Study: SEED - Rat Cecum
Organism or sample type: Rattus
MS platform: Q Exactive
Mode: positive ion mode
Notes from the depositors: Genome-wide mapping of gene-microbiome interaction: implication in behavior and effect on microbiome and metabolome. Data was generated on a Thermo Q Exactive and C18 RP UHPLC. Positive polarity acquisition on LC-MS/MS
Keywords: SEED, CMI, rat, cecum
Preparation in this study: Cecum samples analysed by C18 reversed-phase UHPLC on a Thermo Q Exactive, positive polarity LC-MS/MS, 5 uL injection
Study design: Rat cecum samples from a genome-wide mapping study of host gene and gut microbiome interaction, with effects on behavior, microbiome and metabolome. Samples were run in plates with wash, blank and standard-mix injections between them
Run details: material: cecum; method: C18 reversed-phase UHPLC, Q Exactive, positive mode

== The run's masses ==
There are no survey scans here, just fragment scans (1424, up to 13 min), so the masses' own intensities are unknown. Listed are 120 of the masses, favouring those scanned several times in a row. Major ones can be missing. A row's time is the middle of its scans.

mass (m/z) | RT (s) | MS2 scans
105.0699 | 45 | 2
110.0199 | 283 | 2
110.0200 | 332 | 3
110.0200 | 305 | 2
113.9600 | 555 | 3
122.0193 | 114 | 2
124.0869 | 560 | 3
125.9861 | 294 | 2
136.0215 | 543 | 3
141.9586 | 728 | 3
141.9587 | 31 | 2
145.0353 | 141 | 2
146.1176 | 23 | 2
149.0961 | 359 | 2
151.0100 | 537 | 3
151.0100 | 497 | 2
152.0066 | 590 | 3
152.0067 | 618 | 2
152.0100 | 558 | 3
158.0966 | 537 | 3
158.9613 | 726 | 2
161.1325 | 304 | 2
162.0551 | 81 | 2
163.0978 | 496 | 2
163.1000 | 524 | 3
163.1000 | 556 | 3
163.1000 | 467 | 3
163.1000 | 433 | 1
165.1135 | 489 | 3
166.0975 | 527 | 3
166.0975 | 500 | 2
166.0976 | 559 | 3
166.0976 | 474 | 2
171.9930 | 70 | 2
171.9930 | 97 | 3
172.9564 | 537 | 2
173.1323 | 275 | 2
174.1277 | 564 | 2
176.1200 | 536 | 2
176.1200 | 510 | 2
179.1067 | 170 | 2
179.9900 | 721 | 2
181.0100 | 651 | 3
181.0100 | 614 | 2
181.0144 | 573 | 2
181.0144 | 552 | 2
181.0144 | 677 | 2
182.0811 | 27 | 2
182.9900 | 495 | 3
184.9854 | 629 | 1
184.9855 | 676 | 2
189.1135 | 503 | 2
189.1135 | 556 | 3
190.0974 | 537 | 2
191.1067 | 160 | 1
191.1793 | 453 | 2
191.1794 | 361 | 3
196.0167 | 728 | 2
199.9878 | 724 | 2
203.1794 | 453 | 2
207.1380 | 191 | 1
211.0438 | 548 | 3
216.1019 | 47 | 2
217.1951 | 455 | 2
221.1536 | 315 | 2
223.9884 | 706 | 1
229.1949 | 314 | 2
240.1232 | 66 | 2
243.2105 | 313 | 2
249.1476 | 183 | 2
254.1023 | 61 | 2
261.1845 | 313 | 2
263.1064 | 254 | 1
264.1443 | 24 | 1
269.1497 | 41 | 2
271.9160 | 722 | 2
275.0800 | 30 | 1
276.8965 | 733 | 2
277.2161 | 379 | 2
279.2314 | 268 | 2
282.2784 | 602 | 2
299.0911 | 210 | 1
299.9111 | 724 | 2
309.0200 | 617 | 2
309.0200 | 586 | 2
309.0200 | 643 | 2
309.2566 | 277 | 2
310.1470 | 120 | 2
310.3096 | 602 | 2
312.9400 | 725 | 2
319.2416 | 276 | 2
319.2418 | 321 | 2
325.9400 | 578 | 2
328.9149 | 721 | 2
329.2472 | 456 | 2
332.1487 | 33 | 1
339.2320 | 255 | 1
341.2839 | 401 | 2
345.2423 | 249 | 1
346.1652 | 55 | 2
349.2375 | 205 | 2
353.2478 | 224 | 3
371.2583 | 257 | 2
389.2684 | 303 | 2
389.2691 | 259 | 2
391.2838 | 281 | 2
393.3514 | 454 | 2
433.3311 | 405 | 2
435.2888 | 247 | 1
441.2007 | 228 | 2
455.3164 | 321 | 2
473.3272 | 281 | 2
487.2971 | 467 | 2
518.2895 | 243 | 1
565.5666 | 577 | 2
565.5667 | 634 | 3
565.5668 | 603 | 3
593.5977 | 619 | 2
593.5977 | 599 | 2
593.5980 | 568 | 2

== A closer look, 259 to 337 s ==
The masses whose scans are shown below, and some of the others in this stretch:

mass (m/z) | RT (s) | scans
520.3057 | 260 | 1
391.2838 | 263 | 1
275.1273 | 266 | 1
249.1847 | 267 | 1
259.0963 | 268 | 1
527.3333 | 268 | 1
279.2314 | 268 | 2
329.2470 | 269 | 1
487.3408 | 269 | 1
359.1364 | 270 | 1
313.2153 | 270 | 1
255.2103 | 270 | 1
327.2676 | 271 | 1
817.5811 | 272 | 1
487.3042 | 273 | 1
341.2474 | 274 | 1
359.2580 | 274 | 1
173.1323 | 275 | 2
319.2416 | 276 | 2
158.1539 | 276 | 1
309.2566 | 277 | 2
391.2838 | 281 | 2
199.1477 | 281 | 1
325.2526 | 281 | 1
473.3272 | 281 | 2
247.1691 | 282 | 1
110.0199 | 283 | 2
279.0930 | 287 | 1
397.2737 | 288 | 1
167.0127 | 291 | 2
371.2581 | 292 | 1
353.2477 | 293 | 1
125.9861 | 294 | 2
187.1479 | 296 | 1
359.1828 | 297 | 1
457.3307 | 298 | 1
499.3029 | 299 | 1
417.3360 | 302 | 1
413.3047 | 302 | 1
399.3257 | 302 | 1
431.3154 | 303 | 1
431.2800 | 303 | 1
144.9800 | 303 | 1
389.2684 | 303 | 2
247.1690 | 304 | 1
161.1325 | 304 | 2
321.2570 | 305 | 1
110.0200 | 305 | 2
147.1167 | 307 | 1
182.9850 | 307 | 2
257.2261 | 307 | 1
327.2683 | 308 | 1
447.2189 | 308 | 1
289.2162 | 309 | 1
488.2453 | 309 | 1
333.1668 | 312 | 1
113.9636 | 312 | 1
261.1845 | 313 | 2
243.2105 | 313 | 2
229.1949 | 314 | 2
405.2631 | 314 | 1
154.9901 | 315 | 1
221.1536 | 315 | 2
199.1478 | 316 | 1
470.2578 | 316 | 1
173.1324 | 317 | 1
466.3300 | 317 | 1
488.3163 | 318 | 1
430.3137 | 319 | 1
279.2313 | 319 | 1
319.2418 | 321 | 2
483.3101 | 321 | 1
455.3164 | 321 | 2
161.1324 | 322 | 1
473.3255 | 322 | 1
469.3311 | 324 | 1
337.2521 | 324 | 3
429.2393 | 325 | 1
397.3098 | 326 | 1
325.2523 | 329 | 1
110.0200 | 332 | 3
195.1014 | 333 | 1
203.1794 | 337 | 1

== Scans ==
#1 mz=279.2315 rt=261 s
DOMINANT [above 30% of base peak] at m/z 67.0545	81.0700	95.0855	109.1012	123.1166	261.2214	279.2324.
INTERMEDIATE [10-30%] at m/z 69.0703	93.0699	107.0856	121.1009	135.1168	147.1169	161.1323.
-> Composition C18H31O2+; not identified further.
Fragment ions:
- 67.0545 = C5H7+
- 69.0703 = C5H9+
- 81.0700 = C6H9+
- 93.0699 = C7H9+
- 95.0855 = C7H11+
- 107.0856 = C8H11+
- 109.1012 = C8H13+
- 121.1009 = C9H13+
- 123.1166 = C9H15+
- 135.1168 = C10H15+
- 147.1169 = C11H15+
- 161.1323 = C12H17+
- 261.2214 = C18H29O+
- 279.2324 = precursor

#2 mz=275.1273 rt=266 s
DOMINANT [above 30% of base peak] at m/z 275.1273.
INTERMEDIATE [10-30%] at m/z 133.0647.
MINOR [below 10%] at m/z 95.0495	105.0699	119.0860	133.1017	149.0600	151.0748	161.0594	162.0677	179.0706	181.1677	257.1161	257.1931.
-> Composition C16H19O4+; not identified further.
Fragment ions:
- 95.0495 = C6H7O+
- 105.0699 = C8H9+
- 119.0860 = C9H11+
- 133.0647 = C9H9O+
- 133.1017 = C10H13+
- 149.0600 = C9H9O2+
- 151.0748 = C9H11O2+
- 161.0594 = C10H9O2+
- 162.0677 = C10H10O2+•
- 179.0706 = C10H11O3+
- 275.1273 = precursor

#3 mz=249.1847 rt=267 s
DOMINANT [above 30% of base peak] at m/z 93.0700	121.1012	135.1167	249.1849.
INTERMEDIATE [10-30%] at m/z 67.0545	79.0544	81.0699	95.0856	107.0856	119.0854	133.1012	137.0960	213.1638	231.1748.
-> Composition C16H25O2+; not identified further.
Fragment ions:
- 67.0545 = C5H7+
- 79.0544 = C6H7+
- 81.0699 = C6H9+
- 93.0700 = C7H9+
- 95.0856 = C7H11+
- 107.0856 = C8H11+
- 119.0854 = C9H11+
- 121.1012 = C9H13+
- 133.1012 = C10H13+
- 135.1167 = C10H15+
- 137.0960 = C9H13O+
- 213.1638 = C16H21+
- 231.1748 = C16H23O+
- 249.1849 = precursor

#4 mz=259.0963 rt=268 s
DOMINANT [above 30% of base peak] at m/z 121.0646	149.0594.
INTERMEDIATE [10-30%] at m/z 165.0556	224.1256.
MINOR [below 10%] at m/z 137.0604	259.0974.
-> Best structure, with high confidence: O-Desmethylangolensin, CC(C(=O)c1ccc(O)cc1O)c1ccc(O)cc1 (C15H14O4, [M+H]+).
Fragment ions:
- 121.0646 = C8H9O+ (*C(C)c1ccc(O)cc1)
- 137.0604 = C8H9O2+
- 149.0594 = C9H9O2+ (*C(=O)C(C)c1ccc(O)cc1)
- 259.0974 = precursor
Candidates for C15H14O4 [M+H]+, with the chance of each:
- O-Desmethylangolensin, CC(C(=O)c1ccc(O)cc1O)c1ccc(O)cc1 (0.95)
- none of these (0.05)

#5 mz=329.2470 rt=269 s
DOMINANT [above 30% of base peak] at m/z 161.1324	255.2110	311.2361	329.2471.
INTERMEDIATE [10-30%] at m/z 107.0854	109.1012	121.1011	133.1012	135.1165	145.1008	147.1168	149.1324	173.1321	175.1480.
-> Composition C22H33O2+; not identified further.
Fragment ions:
- 107.0854 = C8H11+
- 109.1012 = C8H13+
- 121.1011 = C9H13+
- 133.1012 = C10H13+
- 135.1165 = C10H15+
- 145.1008 = C11H13+
- 147.1168 = C11H15+
- 149.1324 = C11H17+
- 161.1324 = C12H17+
- 173.1321 = C13H17+
- 175.1480 = C13H19+
- 255.2110 = C19H27+
- 311.2361 = C22H31O+
- 329.2471 = precursor

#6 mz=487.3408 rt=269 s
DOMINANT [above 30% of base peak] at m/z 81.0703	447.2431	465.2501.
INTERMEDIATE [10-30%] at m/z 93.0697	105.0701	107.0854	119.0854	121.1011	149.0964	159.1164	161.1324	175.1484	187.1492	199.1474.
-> Tentative composition C30H47O5+.
Fragment ions:
- 81.0703 = C6H9+
- 93.0697 = C7H9+
- 105.0701 = C8H9+
- 107.0854 = C8H11+
- 119.0854 = C9H11+
- 121.1011 = C9H13+
- 149.0964 = C10H13O+
- 159.1164 = C12H15+
- 161.1324 = C12H17+
- 175.1484 = C13H19+
- 199.1474 = C15H19+

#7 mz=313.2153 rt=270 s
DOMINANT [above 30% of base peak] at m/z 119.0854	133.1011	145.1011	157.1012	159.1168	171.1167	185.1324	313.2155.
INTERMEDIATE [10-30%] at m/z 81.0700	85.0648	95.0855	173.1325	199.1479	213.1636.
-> Tentative composition C21H29O2+.
Fragment ions:
- 81.0700 = C6H9+
- 85.0648 = C5H9O+
- 95.0855 = C7H11+
- 119.0854 = C9H11+
- 133.1011 = C10H13+
- 145.1011 = C11H13+
- 157.1012 = C12H13+
- 159.1168 = C12H15+
- 171.1167 = C13H15+
- 173.1325 = C13H17+
- 185.1324 = C14H17+
- 199.1479 = C15H19+
- 213.1636 = C16H21+
- 313.2155 = precursor

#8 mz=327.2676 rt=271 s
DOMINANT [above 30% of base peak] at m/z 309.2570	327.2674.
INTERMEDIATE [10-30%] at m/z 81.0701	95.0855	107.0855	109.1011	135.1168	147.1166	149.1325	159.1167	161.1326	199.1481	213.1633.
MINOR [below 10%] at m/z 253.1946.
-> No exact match. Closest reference: Lithocholic acid, CC(CCC(=O)O)C1CCC2C3CCC4CC(O)CCC4(C)C3CCC12C ([M+H-2H2O]+ 341.2839), shifted by -14.0157 (-CH2). That gives C23H35O+. Treat the relationship as a lead only.
Fragment ions:
- 81.0701 = C6H9+
- 95.0855 = C7H11+
- 107.0855 = C8H11+
- 109.1011 = C8H13+
- 135.1168 = C10H15+
- 147.1166 = C11H15+
- 149.1325 = C11H17+
- 159.1167 = C12H15+
- 161.1326 = C12H17+
- 199.1481 = C15H19+
- 213.1633 = C16H21+
- 253.1946 = C19H25+
- 309.2570 = C23H33+
- 327.2674 = precursor

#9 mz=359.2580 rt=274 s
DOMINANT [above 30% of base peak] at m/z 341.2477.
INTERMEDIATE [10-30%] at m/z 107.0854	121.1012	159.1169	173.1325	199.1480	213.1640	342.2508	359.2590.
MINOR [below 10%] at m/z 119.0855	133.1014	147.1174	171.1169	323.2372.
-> Composition C23H35O3+; not identified further.
Fragment ions:
- 107.0854 = C8H11+
- 119.0855 = C9H11+
- 121.1012 = C9H13+
- 133.1014 = C10H13+
- 147.1174 = C11H15+
- 159.1169 = C12H15+
- 171.1169 = C13H15+
- 173.1325 = C13H17+
- 199.1480 = C15H19+
- 213.1640 = C16H21+
- 323.2372 = C23H31O+
- 341.2477 = C23H33O2+
- 359.2590 = precursor

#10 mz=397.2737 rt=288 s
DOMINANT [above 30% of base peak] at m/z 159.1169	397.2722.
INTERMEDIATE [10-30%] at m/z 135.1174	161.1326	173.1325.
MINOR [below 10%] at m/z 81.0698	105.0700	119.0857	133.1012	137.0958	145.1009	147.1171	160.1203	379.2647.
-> Tentative composition C26H37O3+.
Fragment ions:
- 81.0698 = C6H9+
- 105.0700 = C8H9+
- 119.0857 = C9H11+
- 133.1012 = C10H13+
- 135.1174 = C10H15+
- 137.0958 = C9H13O+
- 145.1009 = C11H13+
- 147.1171 = C11H15+
- 159.1169 = C12H15+
- 161.1326 = C12H17+
- 173.1325 = C13H17+
- 397.2722 = precursor

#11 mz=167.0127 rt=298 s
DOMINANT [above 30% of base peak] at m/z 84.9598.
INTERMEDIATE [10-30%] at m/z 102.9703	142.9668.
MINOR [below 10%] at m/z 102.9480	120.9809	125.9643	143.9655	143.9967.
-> Likely inorganic or metal-containing ion.

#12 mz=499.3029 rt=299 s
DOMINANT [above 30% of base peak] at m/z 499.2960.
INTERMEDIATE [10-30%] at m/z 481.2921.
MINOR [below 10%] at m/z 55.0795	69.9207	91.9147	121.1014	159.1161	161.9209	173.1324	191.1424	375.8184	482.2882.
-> Mass differences fit H2O to 481.2921. Formula candidates: C23H48O9P+ 0.71; C25H43N2O8+ 0.10; C28H44NaO6+ 0.08. If right, neutral C23H47O9P, [M+H]+. If C23H48O9P+: assigned ions: 481.2921 C23H46O8P+, 191.1424 C13H19O+, 173.1324 C13H17+, 159.1161 C12H15+, 121.1014 C9H13+. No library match.

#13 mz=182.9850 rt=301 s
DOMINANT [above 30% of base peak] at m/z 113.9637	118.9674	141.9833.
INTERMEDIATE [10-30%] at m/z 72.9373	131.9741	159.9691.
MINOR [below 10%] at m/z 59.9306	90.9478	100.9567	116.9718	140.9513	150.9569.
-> Likely inorganic or metal-containing ion.

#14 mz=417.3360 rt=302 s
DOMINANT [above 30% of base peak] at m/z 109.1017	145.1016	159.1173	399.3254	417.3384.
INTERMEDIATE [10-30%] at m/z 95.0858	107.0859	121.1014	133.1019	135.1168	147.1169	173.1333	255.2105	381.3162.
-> Composition C27H45O3+; not identified further.
Fragment ions:
- 95.0858 = C7H11+
- 107.0859 = C8H11+
- 109.1017 = C8H13+
- 121.1014 = C9H13+
- 133.1019 = C10H13+
- 135.1168 = C10H15+
- 145.1016 = C11H13+
- 147.1169 = C11H15+
- 159.1173 = C12H15+
- 173.1333 = C13H17+
- 255.2105 = C19H27+
- 381.3162 = C27H41O+
- 399.3254 = C27H43O2+
- 417.3384 = precursor

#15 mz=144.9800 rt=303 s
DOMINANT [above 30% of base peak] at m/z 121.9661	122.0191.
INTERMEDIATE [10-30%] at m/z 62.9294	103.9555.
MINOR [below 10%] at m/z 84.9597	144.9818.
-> Likely inorganic or metal-containing ion.

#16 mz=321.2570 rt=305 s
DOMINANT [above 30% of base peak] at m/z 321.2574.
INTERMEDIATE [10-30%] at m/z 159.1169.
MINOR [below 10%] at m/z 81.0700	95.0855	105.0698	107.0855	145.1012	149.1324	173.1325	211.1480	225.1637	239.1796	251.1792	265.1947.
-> Tentative composition C24H33+. This scan alone may not settle the call.
Fragment ions:
- 81.0700 = C6H9+
- 95.0855 = C7H11+
- 105.0698 = C8H9+
- 107.0855 = C8H11+
- 145.1012 = C11H13+
- 149.1324 = C11H17+
- 159.1169 = C12H15+
- 173.1325 = C13H17+
- 211.1480 = C16H19+
- 225.1637 = C17H21+
- 239.1796 = C18H23+
- 251.1792 = C19H23+
- 265.1947 = C20H25+
- 321.2574 = precursor

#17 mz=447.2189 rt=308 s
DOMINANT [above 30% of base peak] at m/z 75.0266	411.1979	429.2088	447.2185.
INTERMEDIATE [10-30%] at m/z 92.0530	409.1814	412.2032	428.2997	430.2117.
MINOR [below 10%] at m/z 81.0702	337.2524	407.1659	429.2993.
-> Mass differences fit H2O to 429.2088, 2 H2O to 411.1979. Small ions: 81.0702 C6H9+. No formula scored well. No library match.

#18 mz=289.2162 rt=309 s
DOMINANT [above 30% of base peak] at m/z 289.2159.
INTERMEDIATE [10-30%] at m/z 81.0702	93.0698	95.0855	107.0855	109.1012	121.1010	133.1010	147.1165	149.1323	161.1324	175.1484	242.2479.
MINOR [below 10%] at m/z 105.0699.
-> Composition C19H29O2+; not identified further.
Fragment ions:
- 81.0702 = C6H9+
- 93.0698 = C7H9+
- 95.0855 = C7H11+
- 105.0699 = C8H9+
- 107.0855 = C8H11+
- 109.1012 = C8H13+
- 121.1010 = C9H13+
- 133.1010 = C10H13+
- 147.1165 = C11H15+
- 149.1323 = C11H17+
- 161.1324 = C12H17+
- 175.1484 = C13H19+
- 289.2159 = precursor

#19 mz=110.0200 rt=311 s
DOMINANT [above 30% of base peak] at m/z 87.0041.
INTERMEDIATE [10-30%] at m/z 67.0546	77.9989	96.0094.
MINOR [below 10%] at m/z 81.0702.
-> Likely inorganic or metal-containing ion. This scan alone may not settle the call.

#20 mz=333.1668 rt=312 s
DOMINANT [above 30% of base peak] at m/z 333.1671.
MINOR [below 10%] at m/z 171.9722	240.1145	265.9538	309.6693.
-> Tentative composition C17H26NaO5+. This scan alone may not settle the call.

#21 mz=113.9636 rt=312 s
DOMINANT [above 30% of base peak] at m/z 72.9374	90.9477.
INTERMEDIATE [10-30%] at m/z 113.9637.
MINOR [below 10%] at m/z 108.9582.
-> Reads as iron adduct ion (FeC2H4NO+).

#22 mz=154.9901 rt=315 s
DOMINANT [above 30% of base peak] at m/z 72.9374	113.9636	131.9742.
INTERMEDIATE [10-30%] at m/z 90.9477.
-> Likely inorganic or metal-containing ion.

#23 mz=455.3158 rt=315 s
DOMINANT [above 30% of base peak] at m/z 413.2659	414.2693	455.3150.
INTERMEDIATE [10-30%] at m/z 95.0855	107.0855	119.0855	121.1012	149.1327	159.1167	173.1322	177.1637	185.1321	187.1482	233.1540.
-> Composition C29H43O4+; not identified further. This scan alone may not settle the call.
Fragment ions:
- 95.0855 = C7H11+
- 107.0855 = C8H11+
- 119.0855 = C9H11+
- 121.1012 = C9H13+
- 149.1327 = C11H17+
- 159.1167 = C12H15+
- 173.1322 = C13H17+
- 177.1637 = C13H21+
- 185.1321 = C14H17+
- 187.1482 = C14H19+
- 233.1540 = C15H21O2+
- 455.3150 = precursor

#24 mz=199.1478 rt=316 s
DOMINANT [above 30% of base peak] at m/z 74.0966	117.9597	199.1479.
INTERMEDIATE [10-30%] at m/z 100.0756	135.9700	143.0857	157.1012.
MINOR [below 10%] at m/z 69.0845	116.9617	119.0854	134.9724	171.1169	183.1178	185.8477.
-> Composition C15H19+; not identified further. This scan alone may not settle the call.

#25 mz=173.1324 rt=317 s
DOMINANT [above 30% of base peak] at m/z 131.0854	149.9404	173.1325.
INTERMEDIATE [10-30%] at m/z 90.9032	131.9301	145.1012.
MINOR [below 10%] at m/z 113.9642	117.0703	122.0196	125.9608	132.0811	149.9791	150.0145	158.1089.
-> Composition C13H17+; not identified further.

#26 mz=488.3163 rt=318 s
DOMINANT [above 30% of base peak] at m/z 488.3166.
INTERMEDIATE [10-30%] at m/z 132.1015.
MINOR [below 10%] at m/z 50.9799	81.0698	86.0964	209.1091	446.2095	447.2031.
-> Likely formula C27H47NO3S ([M+Na]+, ion C27H47NNaO3S+). Likely class: Steroids and steroid derivatives. Another ion of the same compound would help confirm this.
Fragment ions:
- 81.0698 = C6H9+
- 86.0964 = C5H12N+
- 132.1015 = C6H14NO2+
- 488.3166 = precursor

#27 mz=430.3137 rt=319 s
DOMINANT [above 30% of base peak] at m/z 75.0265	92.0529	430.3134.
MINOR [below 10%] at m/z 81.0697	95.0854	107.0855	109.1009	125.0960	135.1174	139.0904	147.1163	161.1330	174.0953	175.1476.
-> Likely formula C27H47NO3S ([M+H-2H2O]+, ion C27H44NOS+). This scan alone may not settle the call.
Fragment ions:
- 75.0265 = C3H7S+
- 81.0697 = C6H9+
- 92.0529 = C3H10NS+
- 95.0854 = C7H11+
- 107.0855 = C8H11+
- 109.1009 = C8H13+
- 125.0960 = C8H13O+
- 135.1174 = C10H15+
- 147.1163 = C11H15+
- 161.1330 = C12H17+
- 174.0953 = C8H16NOS+
- 175.1476 = C13H19+
- 430.3134 = precursor
Candidates for C27H47NO3S [M+H-2H2O]+, with the chance of each:
- CSCCNC(=O)CCC(C)C1CCC2C3C(O)CC4CC(O)CCC4(C)C3CCC12C (0.17)
- CSCCNC(=O)CCC(C)C1CCC2C3CC(O)C4CC(O)CCC4(C)C3CCC12C (in silico) (0.08)
- CSCCNC(=O)CCC(C)C1CCC2C3CCC4CC(O)CCC4(C)C3CC(O)C12C (0.03)
- none of these (0.72)

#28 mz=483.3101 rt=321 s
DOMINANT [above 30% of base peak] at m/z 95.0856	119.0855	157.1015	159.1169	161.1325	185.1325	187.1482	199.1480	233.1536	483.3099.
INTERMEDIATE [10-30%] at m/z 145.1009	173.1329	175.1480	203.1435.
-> Composition C30H43O5+; not identified further.
Fragment ions:
- 95.0856 = C7H11+
- 119.0855 = C9H11+
- 145.1009 = C11H13+
- 157.1015 = C12H13+
- 159.1169 = C12H15+
- 161.1325 = C12H17+
- 173.1329 = C13H17+
- 175.1480 = C13H19+
- 185.1325 = C14H17+
- 187.1482 = C14H19+
- 199.1480 = C15H19+
- 203.1435 = C14H19O+
- 233.1536 = C15H21O2+
- 483.3099 = precursor

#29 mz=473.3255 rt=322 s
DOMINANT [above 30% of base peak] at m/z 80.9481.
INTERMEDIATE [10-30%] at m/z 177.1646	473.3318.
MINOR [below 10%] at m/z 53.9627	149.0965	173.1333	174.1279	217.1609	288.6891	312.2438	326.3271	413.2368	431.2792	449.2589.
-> Tentative composition C29H45O5+. This scan alone may not settle the call. Much of the strong signal is not assigned to this ion.

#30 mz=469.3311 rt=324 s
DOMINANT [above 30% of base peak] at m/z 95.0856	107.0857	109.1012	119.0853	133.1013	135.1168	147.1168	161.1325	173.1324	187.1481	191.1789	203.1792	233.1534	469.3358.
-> Formula candidates: C30H45O4+ 0.89. If C30H45O4+: assigned product ions: 233.1534 C15H21O2+, 203.1792 C15H23+, 191.1789 C14H23+, 187.1481 C14H19+, 173.1324 C13H17+, 161.1325 C12H17+, 147.1168 C11H15+, 135.1168 C10H15+, 133.1013 C10H13+, 119.0853 C9H11+, 109.1012 C8H13+, 107.0857 C8H11+, 95.0856 C7H11+. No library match.

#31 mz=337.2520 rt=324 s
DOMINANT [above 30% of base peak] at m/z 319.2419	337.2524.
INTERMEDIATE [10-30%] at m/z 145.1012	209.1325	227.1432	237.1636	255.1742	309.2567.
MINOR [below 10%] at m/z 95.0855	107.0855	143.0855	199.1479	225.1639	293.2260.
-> Tentative composition C24H33O+. This scan alone may not settle the call.
Fragment ions:
- 95.0855 = C7H11+
- 107.0855 = C8H11+
- 143.0855 = C11H11+
- 145.1012 = C11H13+
- 199.1479 = C15H19+
- 209.1325 = C16H17+
- 225.1639 = C17H21+
- 227.1432 = C16H19O+
- 237.1636 = C18H21+
- 255.1742 = C18H23O+
- 293.2260 = C22H29+
- 309.2567 = C23H33+
- 319.2419 = C24H31+
- 337.2524 = precursor

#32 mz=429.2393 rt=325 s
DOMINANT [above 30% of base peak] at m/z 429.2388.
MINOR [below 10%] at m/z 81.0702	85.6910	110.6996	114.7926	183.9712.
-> Tentative composition C24H38KO4+. Another ion of the same compound would help confirm this.

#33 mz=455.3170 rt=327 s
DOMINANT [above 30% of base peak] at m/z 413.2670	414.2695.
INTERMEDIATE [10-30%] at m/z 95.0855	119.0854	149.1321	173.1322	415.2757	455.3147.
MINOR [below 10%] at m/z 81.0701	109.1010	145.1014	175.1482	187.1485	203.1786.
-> Tentative composition C29H43O4+. This scan alone may not settle the call.
Fragment ions:
- 81.0701 = C6H9+
- 95.0855 = C7H11+
- 109.1010 = C8H13+
- 119.0854 = C9H11+
- 145.1014 = C11H13+
- 149.1321 = C11H17+
- 173.1322 = C13H17+
- 175.1482 = C13H19+
- 187.1485 = C14H19+
- 203.1786 = C15H23+
- 413.2670 = C26H37O4+
- 455.3147 = precursor

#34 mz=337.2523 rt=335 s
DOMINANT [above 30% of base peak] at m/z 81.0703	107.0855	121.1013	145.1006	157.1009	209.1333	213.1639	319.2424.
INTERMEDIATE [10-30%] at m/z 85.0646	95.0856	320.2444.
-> Composition C24H33O+; not identified further. This scan alone may not settle the call.
Fragment ions:
- 81.0703 = C6H9+
- 85.0646 = C5H9O+
- 95.0856 = C7H11+
- 107.0855 = C8H11+
- 121.1013 = C9H13+
- 145.1006 = C11H13+
- 157.1009 = C12H13+
- 209.1333 = C16H17+
- 213.1639 = C16H21+
- 319.2424 = C24H31+

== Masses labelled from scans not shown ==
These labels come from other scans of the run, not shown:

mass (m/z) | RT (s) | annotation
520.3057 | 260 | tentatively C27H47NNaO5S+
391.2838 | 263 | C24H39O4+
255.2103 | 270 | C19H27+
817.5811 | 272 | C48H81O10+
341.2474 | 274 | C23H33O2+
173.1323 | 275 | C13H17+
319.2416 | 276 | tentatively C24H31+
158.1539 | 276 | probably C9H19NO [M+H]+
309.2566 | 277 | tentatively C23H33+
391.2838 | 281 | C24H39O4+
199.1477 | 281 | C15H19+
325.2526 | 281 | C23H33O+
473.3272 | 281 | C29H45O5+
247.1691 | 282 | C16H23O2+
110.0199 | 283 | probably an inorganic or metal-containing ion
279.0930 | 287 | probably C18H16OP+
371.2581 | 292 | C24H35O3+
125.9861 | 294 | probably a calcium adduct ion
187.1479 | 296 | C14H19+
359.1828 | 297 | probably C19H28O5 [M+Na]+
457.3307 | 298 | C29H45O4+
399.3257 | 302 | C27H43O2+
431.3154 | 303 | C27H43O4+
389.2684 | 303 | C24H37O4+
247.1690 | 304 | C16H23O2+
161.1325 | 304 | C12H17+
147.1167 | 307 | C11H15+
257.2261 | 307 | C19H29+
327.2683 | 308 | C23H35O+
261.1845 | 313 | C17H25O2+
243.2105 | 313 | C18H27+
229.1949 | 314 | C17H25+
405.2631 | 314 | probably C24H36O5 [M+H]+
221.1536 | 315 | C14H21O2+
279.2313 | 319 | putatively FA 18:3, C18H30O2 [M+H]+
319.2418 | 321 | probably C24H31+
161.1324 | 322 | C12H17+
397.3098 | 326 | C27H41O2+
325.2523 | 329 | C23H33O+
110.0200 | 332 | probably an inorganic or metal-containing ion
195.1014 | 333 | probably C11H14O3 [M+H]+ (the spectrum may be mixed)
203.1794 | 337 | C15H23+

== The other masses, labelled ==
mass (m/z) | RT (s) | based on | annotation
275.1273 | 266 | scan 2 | C16H19O4+
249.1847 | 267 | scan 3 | C16H25O2+
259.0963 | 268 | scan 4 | O-Desmethylangolensin, C15H14O4 [M+H]+
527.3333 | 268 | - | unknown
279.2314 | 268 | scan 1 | C18H31O2+
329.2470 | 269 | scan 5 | C22H33O2+
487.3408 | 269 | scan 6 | tentatively C30H47O5+
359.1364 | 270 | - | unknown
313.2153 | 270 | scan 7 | tentatively C21H29O2+
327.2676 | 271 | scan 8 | C23H35O+
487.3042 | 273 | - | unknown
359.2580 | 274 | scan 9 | C23H35O3+
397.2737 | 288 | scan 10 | tentatively C26H37O3+
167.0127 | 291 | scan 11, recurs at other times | probably an inorganic or metal-containing ion (perhaps background, or a peak's tail)
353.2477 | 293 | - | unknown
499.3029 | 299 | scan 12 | unknown
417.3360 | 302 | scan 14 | C27H45O3+
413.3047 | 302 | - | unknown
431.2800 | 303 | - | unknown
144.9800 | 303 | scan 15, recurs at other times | probably an inorganic or metal-containing ion (perhaps background, or a peak's tail)
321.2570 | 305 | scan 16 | tentatively C24H33+
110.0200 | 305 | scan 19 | probably an inorganic or metal-containing ion
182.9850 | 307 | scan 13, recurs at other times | probably an inorganic or metal-containing ion (perhaps background, or a peak's tail)
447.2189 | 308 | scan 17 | unknown
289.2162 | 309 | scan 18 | C19H29O2+
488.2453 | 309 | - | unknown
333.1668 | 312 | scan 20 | tentatively C17H26NaO5+
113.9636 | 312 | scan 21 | probably an iron adduct ion
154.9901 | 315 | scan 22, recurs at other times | probably an inorganic or metal-containing ion (perhaps background, or a peak's tail)
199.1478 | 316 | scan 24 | probably C15H19+
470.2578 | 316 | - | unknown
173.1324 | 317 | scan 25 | probably C13H17+
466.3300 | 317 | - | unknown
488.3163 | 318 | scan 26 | probably C27H47NO3S [M+Na]+
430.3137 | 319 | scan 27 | probably C27H47NO3S [M+H-2H2O]+
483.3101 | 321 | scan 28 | C30H43O5+
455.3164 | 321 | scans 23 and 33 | probably C29H43O4+
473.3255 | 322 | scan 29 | tentatively C29H45O5+ (the spectrum may be mixed)
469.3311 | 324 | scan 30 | unknown
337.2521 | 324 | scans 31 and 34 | tentatively C24H33O+
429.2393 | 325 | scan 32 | tentatively C24H38KO4+